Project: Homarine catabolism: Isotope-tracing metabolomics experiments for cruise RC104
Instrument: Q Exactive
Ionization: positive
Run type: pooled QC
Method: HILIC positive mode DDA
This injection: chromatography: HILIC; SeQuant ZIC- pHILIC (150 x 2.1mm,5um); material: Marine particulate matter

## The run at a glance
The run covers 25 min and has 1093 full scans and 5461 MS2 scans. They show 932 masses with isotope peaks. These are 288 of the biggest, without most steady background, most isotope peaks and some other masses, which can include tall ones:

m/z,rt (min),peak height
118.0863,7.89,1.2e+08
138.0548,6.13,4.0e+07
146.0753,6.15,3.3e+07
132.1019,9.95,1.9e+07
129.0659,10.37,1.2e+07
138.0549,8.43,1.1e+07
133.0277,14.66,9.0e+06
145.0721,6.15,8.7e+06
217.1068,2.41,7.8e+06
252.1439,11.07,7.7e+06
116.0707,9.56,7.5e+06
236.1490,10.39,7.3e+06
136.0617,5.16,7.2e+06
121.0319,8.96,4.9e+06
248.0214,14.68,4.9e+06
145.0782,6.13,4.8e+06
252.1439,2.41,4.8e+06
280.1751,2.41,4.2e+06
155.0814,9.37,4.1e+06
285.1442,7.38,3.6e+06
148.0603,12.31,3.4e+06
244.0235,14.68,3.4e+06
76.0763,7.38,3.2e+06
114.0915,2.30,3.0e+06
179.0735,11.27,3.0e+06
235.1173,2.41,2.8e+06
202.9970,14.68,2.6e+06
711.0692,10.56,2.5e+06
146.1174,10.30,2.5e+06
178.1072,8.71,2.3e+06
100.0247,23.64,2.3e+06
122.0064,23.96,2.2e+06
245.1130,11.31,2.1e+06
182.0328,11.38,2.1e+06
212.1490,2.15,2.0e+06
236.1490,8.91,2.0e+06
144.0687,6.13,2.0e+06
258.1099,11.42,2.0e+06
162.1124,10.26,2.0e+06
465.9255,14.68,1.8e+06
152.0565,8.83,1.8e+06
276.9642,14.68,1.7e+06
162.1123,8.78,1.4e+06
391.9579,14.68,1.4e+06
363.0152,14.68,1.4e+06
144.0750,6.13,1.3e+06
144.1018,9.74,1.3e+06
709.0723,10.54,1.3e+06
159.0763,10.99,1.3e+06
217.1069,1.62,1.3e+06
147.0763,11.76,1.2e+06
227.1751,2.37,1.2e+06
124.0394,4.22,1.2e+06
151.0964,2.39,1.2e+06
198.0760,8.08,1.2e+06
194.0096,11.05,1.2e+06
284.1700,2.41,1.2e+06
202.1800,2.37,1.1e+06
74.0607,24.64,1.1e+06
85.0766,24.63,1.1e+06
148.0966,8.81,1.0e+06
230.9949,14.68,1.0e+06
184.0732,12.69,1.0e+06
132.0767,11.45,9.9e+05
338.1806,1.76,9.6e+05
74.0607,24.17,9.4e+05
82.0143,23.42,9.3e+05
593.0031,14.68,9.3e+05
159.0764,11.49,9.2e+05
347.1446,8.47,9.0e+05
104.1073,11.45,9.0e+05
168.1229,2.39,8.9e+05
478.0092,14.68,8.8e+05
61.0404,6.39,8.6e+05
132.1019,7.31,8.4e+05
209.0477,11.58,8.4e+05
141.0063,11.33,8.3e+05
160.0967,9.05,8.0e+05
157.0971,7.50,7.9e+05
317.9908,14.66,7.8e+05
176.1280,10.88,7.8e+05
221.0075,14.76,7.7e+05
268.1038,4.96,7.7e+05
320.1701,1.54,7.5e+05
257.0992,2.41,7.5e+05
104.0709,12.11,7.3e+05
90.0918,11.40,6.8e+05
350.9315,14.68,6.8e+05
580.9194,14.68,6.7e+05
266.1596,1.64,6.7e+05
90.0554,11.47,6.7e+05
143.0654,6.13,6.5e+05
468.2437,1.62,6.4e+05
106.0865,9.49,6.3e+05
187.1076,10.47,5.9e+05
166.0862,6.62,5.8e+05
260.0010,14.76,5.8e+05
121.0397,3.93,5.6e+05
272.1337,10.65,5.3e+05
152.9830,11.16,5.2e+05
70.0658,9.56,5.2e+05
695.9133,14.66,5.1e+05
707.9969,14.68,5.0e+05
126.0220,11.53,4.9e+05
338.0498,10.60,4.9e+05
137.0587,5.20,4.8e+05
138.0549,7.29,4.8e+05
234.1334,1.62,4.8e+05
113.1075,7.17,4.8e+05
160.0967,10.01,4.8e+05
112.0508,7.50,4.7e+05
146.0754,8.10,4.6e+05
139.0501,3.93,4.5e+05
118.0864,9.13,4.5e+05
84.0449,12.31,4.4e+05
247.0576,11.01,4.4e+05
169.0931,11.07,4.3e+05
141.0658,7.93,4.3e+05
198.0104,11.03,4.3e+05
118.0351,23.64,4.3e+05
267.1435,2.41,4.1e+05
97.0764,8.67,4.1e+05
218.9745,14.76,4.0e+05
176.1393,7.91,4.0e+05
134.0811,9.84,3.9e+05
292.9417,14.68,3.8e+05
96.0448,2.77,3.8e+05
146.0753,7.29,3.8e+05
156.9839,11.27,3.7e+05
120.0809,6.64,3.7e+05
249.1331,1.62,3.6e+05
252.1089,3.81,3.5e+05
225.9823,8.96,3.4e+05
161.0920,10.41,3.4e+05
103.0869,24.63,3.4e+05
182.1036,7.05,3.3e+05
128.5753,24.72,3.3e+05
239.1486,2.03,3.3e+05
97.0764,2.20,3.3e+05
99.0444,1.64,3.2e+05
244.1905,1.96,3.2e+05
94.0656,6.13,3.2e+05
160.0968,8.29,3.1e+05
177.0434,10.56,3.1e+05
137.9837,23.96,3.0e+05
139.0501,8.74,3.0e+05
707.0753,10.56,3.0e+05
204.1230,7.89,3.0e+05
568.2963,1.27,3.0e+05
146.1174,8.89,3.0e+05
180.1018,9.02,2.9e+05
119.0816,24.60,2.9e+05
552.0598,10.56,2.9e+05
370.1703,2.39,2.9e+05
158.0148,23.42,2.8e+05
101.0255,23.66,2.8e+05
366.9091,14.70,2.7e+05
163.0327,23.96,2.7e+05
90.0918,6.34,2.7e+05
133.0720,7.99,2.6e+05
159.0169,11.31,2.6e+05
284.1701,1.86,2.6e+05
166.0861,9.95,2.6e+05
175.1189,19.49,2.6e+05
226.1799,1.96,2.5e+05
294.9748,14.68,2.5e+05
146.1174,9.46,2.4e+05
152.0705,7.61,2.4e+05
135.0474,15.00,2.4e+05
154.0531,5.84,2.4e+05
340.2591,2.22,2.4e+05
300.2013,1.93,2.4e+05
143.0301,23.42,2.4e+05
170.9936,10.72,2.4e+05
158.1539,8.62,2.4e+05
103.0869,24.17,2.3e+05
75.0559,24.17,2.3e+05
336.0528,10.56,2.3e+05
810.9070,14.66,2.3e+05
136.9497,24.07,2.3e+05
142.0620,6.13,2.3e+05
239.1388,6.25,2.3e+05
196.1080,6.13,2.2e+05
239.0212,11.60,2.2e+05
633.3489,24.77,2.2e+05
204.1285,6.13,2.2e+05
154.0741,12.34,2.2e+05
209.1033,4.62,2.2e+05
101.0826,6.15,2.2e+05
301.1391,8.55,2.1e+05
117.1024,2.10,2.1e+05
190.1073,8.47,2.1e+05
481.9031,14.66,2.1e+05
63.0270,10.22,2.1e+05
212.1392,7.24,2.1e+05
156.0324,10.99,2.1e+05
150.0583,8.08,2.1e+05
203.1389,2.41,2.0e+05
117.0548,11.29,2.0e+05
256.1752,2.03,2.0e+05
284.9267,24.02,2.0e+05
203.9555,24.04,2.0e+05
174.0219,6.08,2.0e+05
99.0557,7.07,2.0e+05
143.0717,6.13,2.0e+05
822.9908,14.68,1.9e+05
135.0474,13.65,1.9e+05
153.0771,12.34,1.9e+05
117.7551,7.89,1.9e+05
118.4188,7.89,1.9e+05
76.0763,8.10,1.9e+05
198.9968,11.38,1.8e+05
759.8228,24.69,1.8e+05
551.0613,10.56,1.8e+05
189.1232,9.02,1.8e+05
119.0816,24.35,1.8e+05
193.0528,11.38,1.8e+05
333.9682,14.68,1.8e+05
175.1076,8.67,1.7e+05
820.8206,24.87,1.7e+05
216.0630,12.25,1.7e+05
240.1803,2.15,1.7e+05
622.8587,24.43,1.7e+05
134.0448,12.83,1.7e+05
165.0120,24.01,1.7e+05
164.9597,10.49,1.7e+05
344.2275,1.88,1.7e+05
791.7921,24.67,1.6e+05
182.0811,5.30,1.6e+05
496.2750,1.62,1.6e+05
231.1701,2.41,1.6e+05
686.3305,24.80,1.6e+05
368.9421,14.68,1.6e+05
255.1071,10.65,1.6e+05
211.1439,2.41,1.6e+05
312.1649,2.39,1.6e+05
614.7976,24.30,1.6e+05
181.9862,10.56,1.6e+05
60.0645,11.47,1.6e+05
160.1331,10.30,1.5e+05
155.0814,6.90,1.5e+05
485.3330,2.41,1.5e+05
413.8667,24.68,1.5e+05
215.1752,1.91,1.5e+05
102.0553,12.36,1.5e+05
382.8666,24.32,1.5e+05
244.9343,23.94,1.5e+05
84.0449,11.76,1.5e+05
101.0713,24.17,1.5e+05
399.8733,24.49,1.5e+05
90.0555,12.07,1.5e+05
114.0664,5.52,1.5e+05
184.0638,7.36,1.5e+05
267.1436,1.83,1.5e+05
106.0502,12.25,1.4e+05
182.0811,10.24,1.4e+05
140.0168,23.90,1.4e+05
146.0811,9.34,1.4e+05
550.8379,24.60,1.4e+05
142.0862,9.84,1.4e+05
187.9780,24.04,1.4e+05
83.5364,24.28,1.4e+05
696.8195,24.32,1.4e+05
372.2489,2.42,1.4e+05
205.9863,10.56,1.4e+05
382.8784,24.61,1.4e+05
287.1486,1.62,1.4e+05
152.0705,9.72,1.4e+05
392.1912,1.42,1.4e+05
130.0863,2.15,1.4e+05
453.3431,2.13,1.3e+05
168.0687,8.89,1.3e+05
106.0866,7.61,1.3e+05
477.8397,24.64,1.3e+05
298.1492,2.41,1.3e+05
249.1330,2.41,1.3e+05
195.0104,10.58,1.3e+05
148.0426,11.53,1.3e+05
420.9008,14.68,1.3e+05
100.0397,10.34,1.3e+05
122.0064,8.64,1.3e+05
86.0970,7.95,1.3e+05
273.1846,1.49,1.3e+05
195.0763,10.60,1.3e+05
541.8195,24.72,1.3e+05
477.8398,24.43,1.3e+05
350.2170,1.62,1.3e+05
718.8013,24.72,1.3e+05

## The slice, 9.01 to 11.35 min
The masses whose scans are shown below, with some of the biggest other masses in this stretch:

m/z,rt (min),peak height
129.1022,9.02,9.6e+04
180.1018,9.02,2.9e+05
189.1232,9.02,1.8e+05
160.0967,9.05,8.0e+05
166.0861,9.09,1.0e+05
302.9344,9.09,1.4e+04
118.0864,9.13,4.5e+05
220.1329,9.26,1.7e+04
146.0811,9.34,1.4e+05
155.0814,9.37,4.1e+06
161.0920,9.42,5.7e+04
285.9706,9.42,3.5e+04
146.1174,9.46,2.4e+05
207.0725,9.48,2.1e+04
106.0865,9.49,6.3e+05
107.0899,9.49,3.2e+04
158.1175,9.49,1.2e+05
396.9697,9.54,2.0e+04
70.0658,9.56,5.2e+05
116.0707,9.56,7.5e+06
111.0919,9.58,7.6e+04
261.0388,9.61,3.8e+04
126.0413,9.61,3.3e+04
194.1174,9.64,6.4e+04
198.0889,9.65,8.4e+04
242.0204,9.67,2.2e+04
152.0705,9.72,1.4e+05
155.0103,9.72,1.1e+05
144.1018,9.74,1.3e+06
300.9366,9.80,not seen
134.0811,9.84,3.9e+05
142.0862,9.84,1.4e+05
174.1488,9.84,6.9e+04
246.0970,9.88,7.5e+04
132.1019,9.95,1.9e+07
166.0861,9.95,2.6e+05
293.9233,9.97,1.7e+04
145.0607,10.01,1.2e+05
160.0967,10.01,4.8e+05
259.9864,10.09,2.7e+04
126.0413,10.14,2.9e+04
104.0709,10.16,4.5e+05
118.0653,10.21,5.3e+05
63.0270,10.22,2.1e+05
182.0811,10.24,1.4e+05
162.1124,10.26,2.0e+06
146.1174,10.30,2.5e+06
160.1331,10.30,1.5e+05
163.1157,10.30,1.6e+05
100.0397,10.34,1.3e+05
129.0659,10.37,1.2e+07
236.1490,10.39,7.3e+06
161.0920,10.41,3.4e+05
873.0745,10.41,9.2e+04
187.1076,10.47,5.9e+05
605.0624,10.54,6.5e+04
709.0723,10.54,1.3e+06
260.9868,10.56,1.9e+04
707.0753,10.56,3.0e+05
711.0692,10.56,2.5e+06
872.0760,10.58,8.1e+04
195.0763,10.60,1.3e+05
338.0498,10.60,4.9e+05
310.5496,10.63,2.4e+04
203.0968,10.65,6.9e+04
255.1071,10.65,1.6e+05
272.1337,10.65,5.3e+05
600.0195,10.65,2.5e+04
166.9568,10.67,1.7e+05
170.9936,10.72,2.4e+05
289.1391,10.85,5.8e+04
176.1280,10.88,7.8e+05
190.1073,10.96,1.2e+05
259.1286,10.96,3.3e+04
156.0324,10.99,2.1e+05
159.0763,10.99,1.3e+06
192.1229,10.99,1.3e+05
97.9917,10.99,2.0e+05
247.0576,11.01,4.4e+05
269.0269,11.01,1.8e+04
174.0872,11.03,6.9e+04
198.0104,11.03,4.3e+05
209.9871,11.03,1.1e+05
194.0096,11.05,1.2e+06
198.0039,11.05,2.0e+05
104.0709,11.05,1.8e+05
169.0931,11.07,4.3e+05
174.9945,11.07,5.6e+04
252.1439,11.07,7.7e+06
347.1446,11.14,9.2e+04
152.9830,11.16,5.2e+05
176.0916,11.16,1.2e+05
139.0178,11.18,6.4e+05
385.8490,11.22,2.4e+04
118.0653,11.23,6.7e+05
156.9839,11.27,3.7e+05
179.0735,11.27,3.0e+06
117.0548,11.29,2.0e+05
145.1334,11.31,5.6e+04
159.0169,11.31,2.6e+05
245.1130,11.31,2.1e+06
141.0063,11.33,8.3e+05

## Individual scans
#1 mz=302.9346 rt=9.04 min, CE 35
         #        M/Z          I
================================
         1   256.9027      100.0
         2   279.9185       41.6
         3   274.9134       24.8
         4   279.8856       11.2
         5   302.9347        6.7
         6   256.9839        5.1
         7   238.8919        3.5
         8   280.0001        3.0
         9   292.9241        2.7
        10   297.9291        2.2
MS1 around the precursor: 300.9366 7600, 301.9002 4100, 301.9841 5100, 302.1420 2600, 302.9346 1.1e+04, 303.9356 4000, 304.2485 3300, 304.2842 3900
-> Reads as inorganic or metal-containing ion.

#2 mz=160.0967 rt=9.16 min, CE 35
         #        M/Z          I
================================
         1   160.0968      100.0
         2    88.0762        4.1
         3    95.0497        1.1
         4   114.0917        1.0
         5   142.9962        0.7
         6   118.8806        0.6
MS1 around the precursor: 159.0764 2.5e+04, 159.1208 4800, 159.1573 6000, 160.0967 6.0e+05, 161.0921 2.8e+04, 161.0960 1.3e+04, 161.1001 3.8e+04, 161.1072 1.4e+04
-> Ion C7H14NO3+, likely [M+H]+ of C7H13NO3; structure open.

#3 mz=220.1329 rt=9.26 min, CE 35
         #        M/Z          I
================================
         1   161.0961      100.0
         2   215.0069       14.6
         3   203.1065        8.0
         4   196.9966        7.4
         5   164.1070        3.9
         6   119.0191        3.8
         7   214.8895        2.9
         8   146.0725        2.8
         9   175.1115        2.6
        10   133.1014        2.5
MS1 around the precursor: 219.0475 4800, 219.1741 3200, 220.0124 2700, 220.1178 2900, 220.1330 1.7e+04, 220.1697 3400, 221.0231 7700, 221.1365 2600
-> Ion formula probably C13H18NO2+. This spectrum alone may not be enough to confirm it.

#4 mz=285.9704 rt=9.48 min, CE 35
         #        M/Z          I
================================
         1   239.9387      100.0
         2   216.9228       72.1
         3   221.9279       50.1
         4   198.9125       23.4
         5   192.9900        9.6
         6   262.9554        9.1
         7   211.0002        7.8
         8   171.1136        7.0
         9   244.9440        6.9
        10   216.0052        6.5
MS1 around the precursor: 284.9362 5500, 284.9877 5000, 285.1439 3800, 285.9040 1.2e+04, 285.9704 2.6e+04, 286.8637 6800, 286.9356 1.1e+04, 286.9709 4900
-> Reads as inorganic or metal-containing ion.

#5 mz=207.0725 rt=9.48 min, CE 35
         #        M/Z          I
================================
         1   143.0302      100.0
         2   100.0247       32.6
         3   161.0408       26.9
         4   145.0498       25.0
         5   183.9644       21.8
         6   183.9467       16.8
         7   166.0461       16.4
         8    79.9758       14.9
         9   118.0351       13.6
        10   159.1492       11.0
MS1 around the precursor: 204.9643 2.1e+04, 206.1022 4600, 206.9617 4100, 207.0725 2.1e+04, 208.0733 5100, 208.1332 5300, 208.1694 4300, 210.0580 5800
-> Small ions: 145.0498 C6H9O4+.

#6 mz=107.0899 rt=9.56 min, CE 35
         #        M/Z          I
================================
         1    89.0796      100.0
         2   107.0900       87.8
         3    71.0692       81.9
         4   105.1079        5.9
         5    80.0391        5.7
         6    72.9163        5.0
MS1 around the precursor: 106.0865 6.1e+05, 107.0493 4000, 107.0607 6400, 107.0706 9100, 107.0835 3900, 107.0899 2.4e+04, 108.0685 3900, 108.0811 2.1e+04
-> Mass differences fit H2O to 89.0796, 2 H2O to 71.0692.

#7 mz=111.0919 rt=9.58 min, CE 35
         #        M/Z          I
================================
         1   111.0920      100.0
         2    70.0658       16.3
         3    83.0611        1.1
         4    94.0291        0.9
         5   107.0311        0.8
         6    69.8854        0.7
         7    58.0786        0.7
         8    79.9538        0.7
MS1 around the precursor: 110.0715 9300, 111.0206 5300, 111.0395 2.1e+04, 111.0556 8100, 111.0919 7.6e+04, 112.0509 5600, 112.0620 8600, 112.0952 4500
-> Ion formula probably C6H11N2+.

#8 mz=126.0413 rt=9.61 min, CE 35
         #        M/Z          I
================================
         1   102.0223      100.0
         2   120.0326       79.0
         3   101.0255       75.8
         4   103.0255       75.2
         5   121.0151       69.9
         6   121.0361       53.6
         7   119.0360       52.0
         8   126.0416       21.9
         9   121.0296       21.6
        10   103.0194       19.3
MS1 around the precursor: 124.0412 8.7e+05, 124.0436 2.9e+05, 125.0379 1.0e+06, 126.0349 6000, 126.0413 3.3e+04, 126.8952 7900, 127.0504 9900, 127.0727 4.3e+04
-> Not annotated.

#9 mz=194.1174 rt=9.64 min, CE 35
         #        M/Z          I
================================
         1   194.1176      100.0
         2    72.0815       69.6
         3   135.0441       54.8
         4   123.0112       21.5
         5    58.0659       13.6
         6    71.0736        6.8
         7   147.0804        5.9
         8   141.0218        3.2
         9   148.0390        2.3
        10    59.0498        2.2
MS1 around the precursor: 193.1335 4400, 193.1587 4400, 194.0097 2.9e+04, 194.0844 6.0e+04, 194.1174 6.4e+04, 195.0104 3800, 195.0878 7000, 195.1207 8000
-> Composition C11H16NO2+; not identified further.

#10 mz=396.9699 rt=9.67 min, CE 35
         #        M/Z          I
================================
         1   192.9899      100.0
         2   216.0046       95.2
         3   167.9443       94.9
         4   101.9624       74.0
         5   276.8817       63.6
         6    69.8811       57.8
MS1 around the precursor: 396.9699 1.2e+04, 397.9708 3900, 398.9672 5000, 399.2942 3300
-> Reads as inorganic or metal-containing ion.

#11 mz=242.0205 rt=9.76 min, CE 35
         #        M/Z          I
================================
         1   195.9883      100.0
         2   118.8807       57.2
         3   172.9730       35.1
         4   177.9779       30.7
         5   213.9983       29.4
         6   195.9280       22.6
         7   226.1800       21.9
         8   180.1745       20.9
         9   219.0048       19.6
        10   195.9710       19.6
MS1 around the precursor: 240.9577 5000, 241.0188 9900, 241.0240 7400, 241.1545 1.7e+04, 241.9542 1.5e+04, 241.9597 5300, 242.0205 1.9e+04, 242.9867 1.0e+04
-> Reads as inorganic or metal-containing ion. The spectrum may be mixed.

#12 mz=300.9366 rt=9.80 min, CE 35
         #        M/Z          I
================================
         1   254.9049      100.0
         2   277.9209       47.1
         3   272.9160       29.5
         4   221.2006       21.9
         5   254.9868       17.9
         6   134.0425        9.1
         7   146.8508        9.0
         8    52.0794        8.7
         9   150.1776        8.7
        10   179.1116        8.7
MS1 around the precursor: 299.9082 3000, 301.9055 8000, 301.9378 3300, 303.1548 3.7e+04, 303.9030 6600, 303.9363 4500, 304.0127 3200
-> Reads as inorganic or metal-containing ion.

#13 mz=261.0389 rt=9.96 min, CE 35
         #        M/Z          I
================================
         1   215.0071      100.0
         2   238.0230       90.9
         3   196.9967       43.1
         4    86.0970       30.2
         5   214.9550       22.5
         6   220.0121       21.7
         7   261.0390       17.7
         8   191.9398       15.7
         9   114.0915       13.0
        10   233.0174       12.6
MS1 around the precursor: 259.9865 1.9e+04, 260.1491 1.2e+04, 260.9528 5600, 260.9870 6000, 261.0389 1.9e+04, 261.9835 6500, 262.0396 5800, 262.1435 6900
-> No confident match or formula.

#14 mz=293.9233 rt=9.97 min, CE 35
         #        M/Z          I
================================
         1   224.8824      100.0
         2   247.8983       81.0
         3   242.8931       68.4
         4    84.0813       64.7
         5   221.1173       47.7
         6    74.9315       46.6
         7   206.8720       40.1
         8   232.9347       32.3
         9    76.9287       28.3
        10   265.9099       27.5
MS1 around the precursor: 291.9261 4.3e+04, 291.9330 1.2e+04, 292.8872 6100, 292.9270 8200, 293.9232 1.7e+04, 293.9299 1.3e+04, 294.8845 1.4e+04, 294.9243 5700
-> Reads as inorganic or metal-containing ion.

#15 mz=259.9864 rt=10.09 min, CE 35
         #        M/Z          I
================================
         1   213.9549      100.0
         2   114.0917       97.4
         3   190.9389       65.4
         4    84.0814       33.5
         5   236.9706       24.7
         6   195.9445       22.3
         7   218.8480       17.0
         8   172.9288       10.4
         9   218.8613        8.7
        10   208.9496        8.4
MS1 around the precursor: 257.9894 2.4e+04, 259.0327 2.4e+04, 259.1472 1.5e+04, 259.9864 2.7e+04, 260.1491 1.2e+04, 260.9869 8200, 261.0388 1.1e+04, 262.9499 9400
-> Unknown.

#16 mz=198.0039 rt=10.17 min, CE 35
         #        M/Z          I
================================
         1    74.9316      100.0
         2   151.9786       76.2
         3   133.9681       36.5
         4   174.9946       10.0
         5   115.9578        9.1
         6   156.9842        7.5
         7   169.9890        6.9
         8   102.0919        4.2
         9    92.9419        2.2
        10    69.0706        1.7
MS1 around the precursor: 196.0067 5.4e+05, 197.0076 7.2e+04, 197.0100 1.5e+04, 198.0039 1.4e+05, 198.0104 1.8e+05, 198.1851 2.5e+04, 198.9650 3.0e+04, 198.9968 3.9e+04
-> Reads as inorganic or metal-containing ion. The spectrum may be mixed.

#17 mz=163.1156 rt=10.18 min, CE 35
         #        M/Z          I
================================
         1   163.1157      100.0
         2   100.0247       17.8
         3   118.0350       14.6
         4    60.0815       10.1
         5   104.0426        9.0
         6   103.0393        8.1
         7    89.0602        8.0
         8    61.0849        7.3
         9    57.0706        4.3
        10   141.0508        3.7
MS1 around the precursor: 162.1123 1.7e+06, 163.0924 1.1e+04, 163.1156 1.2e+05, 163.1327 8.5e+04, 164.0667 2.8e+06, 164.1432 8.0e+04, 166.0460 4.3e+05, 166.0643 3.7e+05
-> Mass differences fit C3H9N to 104.0426. Composition C7H16NO3+; not identified further. The selected precursor is its M+1 isotope peak.

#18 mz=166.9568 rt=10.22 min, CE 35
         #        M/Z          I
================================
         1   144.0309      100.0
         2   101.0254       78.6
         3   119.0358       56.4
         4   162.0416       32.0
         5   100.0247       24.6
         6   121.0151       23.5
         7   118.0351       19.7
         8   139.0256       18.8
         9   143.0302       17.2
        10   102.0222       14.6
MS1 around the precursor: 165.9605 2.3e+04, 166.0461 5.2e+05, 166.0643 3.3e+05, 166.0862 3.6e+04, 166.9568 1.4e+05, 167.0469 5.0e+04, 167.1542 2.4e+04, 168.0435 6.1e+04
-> Not annotated.

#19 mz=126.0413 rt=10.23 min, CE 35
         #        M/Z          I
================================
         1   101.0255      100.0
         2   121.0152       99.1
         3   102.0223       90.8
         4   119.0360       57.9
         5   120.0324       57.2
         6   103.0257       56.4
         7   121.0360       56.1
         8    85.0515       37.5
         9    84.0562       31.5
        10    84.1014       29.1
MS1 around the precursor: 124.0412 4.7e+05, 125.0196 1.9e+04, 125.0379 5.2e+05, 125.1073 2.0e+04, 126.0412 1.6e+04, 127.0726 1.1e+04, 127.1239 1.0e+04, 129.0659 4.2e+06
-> Unknown.

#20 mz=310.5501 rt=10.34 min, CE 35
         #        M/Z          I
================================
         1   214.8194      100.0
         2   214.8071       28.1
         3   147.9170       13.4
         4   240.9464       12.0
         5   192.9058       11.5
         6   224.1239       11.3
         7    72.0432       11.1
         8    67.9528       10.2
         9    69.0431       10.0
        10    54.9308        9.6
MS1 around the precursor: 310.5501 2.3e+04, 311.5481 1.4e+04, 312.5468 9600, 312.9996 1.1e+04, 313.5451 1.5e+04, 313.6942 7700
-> Reads as inorganic or metal-containing ion.

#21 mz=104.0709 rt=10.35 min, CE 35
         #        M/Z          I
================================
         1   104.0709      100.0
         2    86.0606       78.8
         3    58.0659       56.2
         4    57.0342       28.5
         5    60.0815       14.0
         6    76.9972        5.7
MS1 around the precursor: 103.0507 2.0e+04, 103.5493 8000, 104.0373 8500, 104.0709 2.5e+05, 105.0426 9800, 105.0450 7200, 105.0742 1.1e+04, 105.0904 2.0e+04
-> Mass differences fit H2O to 86.0606, CO2 to 60.0815, CH2O2 to 58.0659. Assigned product ions: 86.0606 C4H8NO+, 60.0815 C3H10N+, 58.0659 C3H8N+, 57.0342 C3H5O+. [M+H]+ of C4H9NO2; a weak lead is 3-aminoisobutanoic acid, CC(CN)C(=O)O or something close to it.
Ranked candidates for C4H9NO2 [M+H]+:
  3-aminoisobutanoic acid, CC(CN)C(=O)O 34%
  not listed 66%

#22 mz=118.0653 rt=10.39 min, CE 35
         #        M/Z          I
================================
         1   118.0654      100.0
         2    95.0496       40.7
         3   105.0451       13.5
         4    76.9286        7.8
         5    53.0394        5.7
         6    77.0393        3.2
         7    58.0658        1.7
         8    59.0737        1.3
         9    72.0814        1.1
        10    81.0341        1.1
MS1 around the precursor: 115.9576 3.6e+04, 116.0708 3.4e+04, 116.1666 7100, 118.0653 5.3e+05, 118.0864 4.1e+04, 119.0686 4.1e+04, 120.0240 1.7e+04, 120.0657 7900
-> Fragments: 77.0393 C6H5+, 53.0394 C4H5+. Ion formula probably C8H8N+.

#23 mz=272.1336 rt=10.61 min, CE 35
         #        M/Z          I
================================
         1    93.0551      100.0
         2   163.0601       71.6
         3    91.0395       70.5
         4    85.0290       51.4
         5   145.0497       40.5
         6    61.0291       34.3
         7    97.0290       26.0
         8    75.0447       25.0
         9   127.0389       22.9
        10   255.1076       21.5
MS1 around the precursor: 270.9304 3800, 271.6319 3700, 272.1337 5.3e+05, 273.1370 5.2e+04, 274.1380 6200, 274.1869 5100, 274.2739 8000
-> Mass differences fit NH3 to 255.1076. [M+NH4]+ of C9H18O8; a weak lead is 2-(alpha-galactosyl)glycerol, OCC(CO)OC1OC(CO)C(O)C(O)C1O or something close to it. Likely class: Glycerolipids.

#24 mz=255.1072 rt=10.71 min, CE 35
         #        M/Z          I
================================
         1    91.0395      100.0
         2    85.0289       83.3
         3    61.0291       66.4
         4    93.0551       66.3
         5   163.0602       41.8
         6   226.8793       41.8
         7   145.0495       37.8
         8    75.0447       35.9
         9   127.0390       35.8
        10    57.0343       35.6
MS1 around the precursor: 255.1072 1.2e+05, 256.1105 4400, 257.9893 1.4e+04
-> Elutes with scan 23, and the two masses fit one molecule, C9H18O8, as [M+NH4]+ there and [M+H]+ here. So this ion is probably C9H19O8+.
Ranked candidates for C9H18O8 [M+H]+:
  OCC(O)COC1OC(CO)C(O)C(O)C1O 45%
  2-(alpha-galactosyl)glycerol, OCC(CO)OC1OC(CO)C(O)C(O)C1O 29%
  OCC(CO)OC1(O)COC(CO)C(O)C1O 5%
  not listed 21%

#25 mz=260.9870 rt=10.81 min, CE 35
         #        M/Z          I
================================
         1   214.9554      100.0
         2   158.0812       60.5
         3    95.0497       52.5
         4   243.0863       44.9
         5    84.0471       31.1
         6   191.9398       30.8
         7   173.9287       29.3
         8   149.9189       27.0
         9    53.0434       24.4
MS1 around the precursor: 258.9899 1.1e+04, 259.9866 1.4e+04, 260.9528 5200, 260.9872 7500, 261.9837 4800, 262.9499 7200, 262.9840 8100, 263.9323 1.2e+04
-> No confident match or formula.

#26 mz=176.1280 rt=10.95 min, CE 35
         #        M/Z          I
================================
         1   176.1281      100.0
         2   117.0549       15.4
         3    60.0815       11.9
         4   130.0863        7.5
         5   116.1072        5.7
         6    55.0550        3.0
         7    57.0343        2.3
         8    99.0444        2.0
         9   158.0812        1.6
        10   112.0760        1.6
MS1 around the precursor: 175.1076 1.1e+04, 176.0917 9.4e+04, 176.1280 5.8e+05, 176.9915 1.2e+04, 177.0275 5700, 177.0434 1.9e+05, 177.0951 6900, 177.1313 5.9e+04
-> Composition C8H18NO3+; not identified further.

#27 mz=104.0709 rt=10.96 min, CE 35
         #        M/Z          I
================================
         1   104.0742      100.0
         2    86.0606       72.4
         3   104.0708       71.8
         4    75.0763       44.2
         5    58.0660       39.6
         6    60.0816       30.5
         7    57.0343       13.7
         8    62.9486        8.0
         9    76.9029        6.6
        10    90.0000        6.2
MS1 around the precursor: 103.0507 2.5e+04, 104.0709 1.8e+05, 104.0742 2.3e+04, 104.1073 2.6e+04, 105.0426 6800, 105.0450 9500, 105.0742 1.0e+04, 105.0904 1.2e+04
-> Mass differences fit H2O to 86.0606, CO2 to 60.0816, CH2O2 to 58.0660. Likely 3-aminoisobutanoic acid, CC(CN)C(=O)O (C4H9NO2, [M+H]+). Likely class: Carboxylic acids and derivatives.
Ranked candidates for C4H9NO2 [M+H]+:
  3-aminoisobutanoic acid, CC(CN)C(=O)O 87%
  not listed 13%

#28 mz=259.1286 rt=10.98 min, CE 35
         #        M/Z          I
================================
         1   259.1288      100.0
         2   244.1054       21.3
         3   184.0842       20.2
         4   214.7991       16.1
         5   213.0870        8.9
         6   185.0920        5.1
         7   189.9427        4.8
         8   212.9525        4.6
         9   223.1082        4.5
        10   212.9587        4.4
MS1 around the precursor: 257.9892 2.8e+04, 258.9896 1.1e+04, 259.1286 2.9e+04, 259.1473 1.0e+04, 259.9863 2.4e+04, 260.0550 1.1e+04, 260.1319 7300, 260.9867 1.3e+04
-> Mass differences fit 2 H2O to 223.1082, C2H6O to 213.0870. Ion C11H19N2O5+, likely [M+H]+ of C11H18N2O5; structure open. A better scan would help confirm this.
Ranked candidates for C11H18N2O5 [M+H]+:
  aplysiapalythine C, CN=C1CC(O)(CO)CC(NCC(=O)O)=C1OC 26%
  COC1=C(NC=C(O)CO)CC(O)(CO)CC1=N (in silico) 6%
  not listed 68%

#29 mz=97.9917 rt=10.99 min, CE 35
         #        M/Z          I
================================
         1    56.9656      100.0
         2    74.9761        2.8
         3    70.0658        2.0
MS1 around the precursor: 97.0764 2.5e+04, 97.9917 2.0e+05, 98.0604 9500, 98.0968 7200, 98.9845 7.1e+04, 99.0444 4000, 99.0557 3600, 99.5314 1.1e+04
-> Reads as inorganic or metal-containing ion.

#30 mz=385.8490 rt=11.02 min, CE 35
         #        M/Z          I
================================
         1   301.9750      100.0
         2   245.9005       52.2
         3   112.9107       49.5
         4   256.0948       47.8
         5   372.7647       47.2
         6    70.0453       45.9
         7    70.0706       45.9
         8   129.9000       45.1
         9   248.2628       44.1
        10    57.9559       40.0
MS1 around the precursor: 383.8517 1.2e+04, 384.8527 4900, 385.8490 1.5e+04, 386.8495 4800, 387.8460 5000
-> Reads as inorganic or metal-containing ion.

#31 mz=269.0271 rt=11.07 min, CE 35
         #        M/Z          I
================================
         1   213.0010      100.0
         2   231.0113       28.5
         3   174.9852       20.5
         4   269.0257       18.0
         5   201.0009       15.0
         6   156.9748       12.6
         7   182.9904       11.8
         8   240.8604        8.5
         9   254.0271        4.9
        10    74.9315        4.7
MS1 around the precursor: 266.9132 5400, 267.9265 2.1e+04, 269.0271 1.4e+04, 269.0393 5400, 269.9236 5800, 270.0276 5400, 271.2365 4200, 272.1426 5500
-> No annotation.

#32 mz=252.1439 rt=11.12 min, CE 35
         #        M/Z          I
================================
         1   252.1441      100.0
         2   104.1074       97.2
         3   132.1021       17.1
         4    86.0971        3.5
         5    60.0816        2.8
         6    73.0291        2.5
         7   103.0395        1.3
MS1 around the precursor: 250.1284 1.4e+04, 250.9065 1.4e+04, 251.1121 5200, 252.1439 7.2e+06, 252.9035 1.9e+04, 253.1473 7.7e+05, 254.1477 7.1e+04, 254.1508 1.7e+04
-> Ion formula probably C10H22NO6+.

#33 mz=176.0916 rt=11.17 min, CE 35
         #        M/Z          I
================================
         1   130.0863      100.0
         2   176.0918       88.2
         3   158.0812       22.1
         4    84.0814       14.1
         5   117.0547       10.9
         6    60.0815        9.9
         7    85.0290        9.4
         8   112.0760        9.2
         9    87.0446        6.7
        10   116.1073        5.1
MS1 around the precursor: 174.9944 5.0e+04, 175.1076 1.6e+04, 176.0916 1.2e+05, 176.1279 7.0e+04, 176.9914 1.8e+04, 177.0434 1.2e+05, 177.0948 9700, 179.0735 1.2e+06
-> Ion C7H14NO4+, likely [M+H]+ of C7H13NO4; structure open. Likely class: Carboxylic acids and derivatives.
Ranked candidates for C7H13NO4 [M+H]+:
  2-(dimethylamino)pentanedioic acid, CN(C)C(CCC(=O)O)C(=O)O 19%
  2-(ethylamino)pentanedioic acid, CCNC(CCC(=O)O)C(=O)O 3%
  not listed 78%

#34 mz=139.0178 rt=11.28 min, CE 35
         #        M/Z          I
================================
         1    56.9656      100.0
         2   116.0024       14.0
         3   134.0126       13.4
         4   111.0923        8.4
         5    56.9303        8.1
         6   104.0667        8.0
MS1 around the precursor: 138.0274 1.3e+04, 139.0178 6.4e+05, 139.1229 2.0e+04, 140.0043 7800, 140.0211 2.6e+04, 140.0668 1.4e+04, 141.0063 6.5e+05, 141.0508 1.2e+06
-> Reads as calcium adduct ion (CaC4H7N2O+).

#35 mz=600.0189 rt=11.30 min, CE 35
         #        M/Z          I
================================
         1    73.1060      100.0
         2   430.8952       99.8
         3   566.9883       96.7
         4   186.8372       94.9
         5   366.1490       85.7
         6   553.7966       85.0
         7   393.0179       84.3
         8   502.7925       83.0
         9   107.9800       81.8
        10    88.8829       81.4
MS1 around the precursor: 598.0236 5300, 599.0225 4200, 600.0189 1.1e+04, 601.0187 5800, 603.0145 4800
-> Reads as inorganic or metal-containing ion.

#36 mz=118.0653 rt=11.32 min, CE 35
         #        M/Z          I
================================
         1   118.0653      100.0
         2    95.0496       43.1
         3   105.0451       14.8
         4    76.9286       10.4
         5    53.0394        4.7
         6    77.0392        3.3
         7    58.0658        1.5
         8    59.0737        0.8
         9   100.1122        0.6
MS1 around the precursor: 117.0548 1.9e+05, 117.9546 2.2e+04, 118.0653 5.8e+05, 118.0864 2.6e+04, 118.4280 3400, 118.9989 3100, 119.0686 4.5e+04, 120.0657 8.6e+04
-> Fragments: 77.0392 C6H5+, 53.0394 C4H5+. Ion formula probably C8H8N+.

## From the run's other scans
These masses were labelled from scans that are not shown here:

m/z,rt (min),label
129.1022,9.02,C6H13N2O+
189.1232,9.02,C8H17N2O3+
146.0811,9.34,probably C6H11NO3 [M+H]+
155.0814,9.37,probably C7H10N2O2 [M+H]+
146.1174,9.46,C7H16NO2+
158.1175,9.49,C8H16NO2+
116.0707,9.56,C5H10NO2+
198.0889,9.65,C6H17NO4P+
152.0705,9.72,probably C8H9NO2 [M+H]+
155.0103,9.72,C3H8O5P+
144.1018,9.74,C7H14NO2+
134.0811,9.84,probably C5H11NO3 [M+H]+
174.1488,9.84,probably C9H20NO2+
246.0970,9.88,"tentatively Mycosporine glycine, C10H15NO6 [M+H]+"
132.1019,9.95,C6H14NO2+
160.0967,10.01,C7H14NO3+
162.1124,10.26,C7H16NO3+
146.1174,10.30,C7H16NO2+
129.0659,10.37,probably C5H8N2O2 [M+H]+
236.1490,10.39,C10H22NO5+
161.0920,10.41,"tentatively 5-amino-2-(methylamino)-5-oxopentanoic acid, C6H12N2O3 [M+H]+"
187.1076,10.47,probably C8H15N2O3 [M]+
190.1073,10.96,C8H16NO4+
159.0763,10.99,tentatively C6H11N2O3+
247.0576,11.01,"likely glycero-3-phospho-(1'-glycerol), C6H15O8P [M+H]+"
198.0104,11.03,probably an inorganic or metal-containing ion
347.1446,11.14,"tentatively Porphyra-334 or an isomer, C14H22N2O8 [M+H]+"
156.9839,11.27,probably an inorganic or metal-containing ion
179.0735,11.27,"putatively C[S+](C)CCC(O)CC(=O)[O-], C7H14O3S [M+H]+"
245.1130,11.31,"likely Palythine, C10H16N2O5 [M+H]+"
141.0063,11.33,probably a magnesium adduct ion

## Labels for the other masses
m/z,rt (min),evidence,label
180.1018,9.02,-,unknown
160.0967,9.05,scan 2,probably C7H13NO3 [M+H]+
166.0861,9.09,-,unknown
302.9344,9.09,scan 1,probably an inorganic or metal-containing ion
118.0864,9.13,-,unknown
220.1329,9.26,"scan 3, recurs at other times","tentatively C13H18NO2+ (perhaps background, or a peak's tail)"
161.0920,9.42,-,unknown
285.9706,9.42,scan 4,probably an inorganic or metal-containing ion
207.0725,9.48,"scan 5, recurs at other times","unknown (perhaps background, or a peak's tail)"
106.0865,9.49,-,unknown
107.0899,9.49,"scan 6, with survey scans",probably an isotope peak of 106.0865
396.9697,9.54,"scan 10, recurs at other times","probably an inorganic or metal-containing ion (perhaps background, or a peak's tail)"
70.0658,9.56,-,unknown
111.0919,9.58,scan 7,tentatively C6H11N2+
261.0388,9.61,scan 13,unknown
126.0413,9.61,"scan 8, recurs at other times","unknown (perhaps background, or a peak's tail)"
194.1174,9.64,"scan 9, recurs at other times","C11H16NO2+ (perhaps background, or a peak's tail)"
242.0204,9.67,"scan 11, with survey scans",probably an isotope peak of 240.0227
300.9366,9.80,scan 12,"probably an inorganic or metal-containing ion (not in the survey scan, so doubtful)"
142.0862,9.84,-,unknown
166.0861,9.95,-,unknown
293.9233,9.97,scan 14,probably an inorganic or metal-containing ion
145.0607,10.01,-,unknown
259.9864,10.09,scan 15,unknown
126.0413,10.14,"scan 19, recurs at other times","unknown (perhaps background, or a peak's tail)"
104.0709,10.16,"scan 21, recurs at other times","tentatively 3-aminoisobutanoic acid or an isomer, C4H9NO2 [M+H]+ (perhaps background, or a peak's tail)"
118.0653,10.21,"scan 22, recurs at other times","tentatively C8H8N+ (perhaps background, or a peak's tail)"
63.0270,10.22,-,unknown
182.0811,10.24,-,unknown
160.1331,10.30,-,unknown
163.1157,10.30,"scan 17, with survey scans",probably an isotope peak of 162.1124
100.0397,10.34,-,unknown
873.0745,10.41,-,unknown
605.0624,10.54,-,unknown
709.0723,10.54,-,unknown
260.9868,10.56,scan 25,unknown
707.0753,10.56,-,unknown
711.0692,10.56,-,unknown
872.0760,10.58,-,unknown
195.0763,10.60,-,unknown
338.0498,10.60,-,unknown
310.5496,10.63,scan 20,probably an inorganic or metal-containing ion
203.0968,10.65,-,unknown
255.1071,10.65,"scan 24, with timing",probably [M+H]+ of the molecule that gives 272.1337 (tentatively 2-(alpha-galactosyl)glycerol or an isomer)
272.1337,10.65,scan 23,"tentatively 2-(alpha-galactosyl)glycerol or an isomer, C9H18O8 [M+NH4]+"
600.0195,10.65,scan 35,probably an inorganic or metal-containing ion
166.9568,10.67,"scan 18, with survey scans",probably an isotope peak of 164.9597
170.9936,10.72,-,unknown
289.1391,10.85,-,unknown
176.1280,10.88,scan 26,C8H18NO3+
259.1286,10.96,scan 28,probably C11H18N2O5 [M+H]+
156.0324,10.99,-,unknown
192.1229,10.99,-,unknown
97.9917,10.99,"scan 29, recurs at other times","probably an inorganic or metal-containing ion (perhaps background, or a peak's tail)"
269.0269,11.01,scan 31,unknown
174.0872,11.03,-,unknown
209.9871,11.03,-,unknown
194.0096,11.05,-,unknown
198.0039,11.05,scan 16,probably an inorganic or metal-containing ion
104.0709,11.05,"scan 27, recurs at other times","likely 3-aminoisobutanoic acid, C4H9NO2 [M+H]+ (perhaps background, or a peak's tail)"
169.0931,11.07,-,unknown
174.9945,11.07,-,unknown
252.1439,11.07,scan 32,tentatively C10H22NO6+
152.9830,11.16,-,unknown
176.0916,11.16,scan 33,probably C7H13NO4 [M+H]+
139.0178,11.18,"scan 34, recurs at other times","probably a calcium adduct ion (perhaps background, or a peak's tail)"
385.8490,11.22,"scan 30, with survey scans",probably an isotope peak of 383.8520
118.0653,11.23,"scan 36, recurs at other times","tentatively C8H8N+ (perhaps background, or a peak's tail)"
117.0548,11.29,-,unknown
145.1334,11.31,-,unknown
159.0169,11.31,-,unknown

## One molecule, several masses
- At 10.65 min, 2 masses probably come from one molecule, tentatively 2-(alpha-galactosyl)glycerol or an isomer (C9H18O8): 272.1337 [M+NH4]+ and 255.1071 [M+H]+.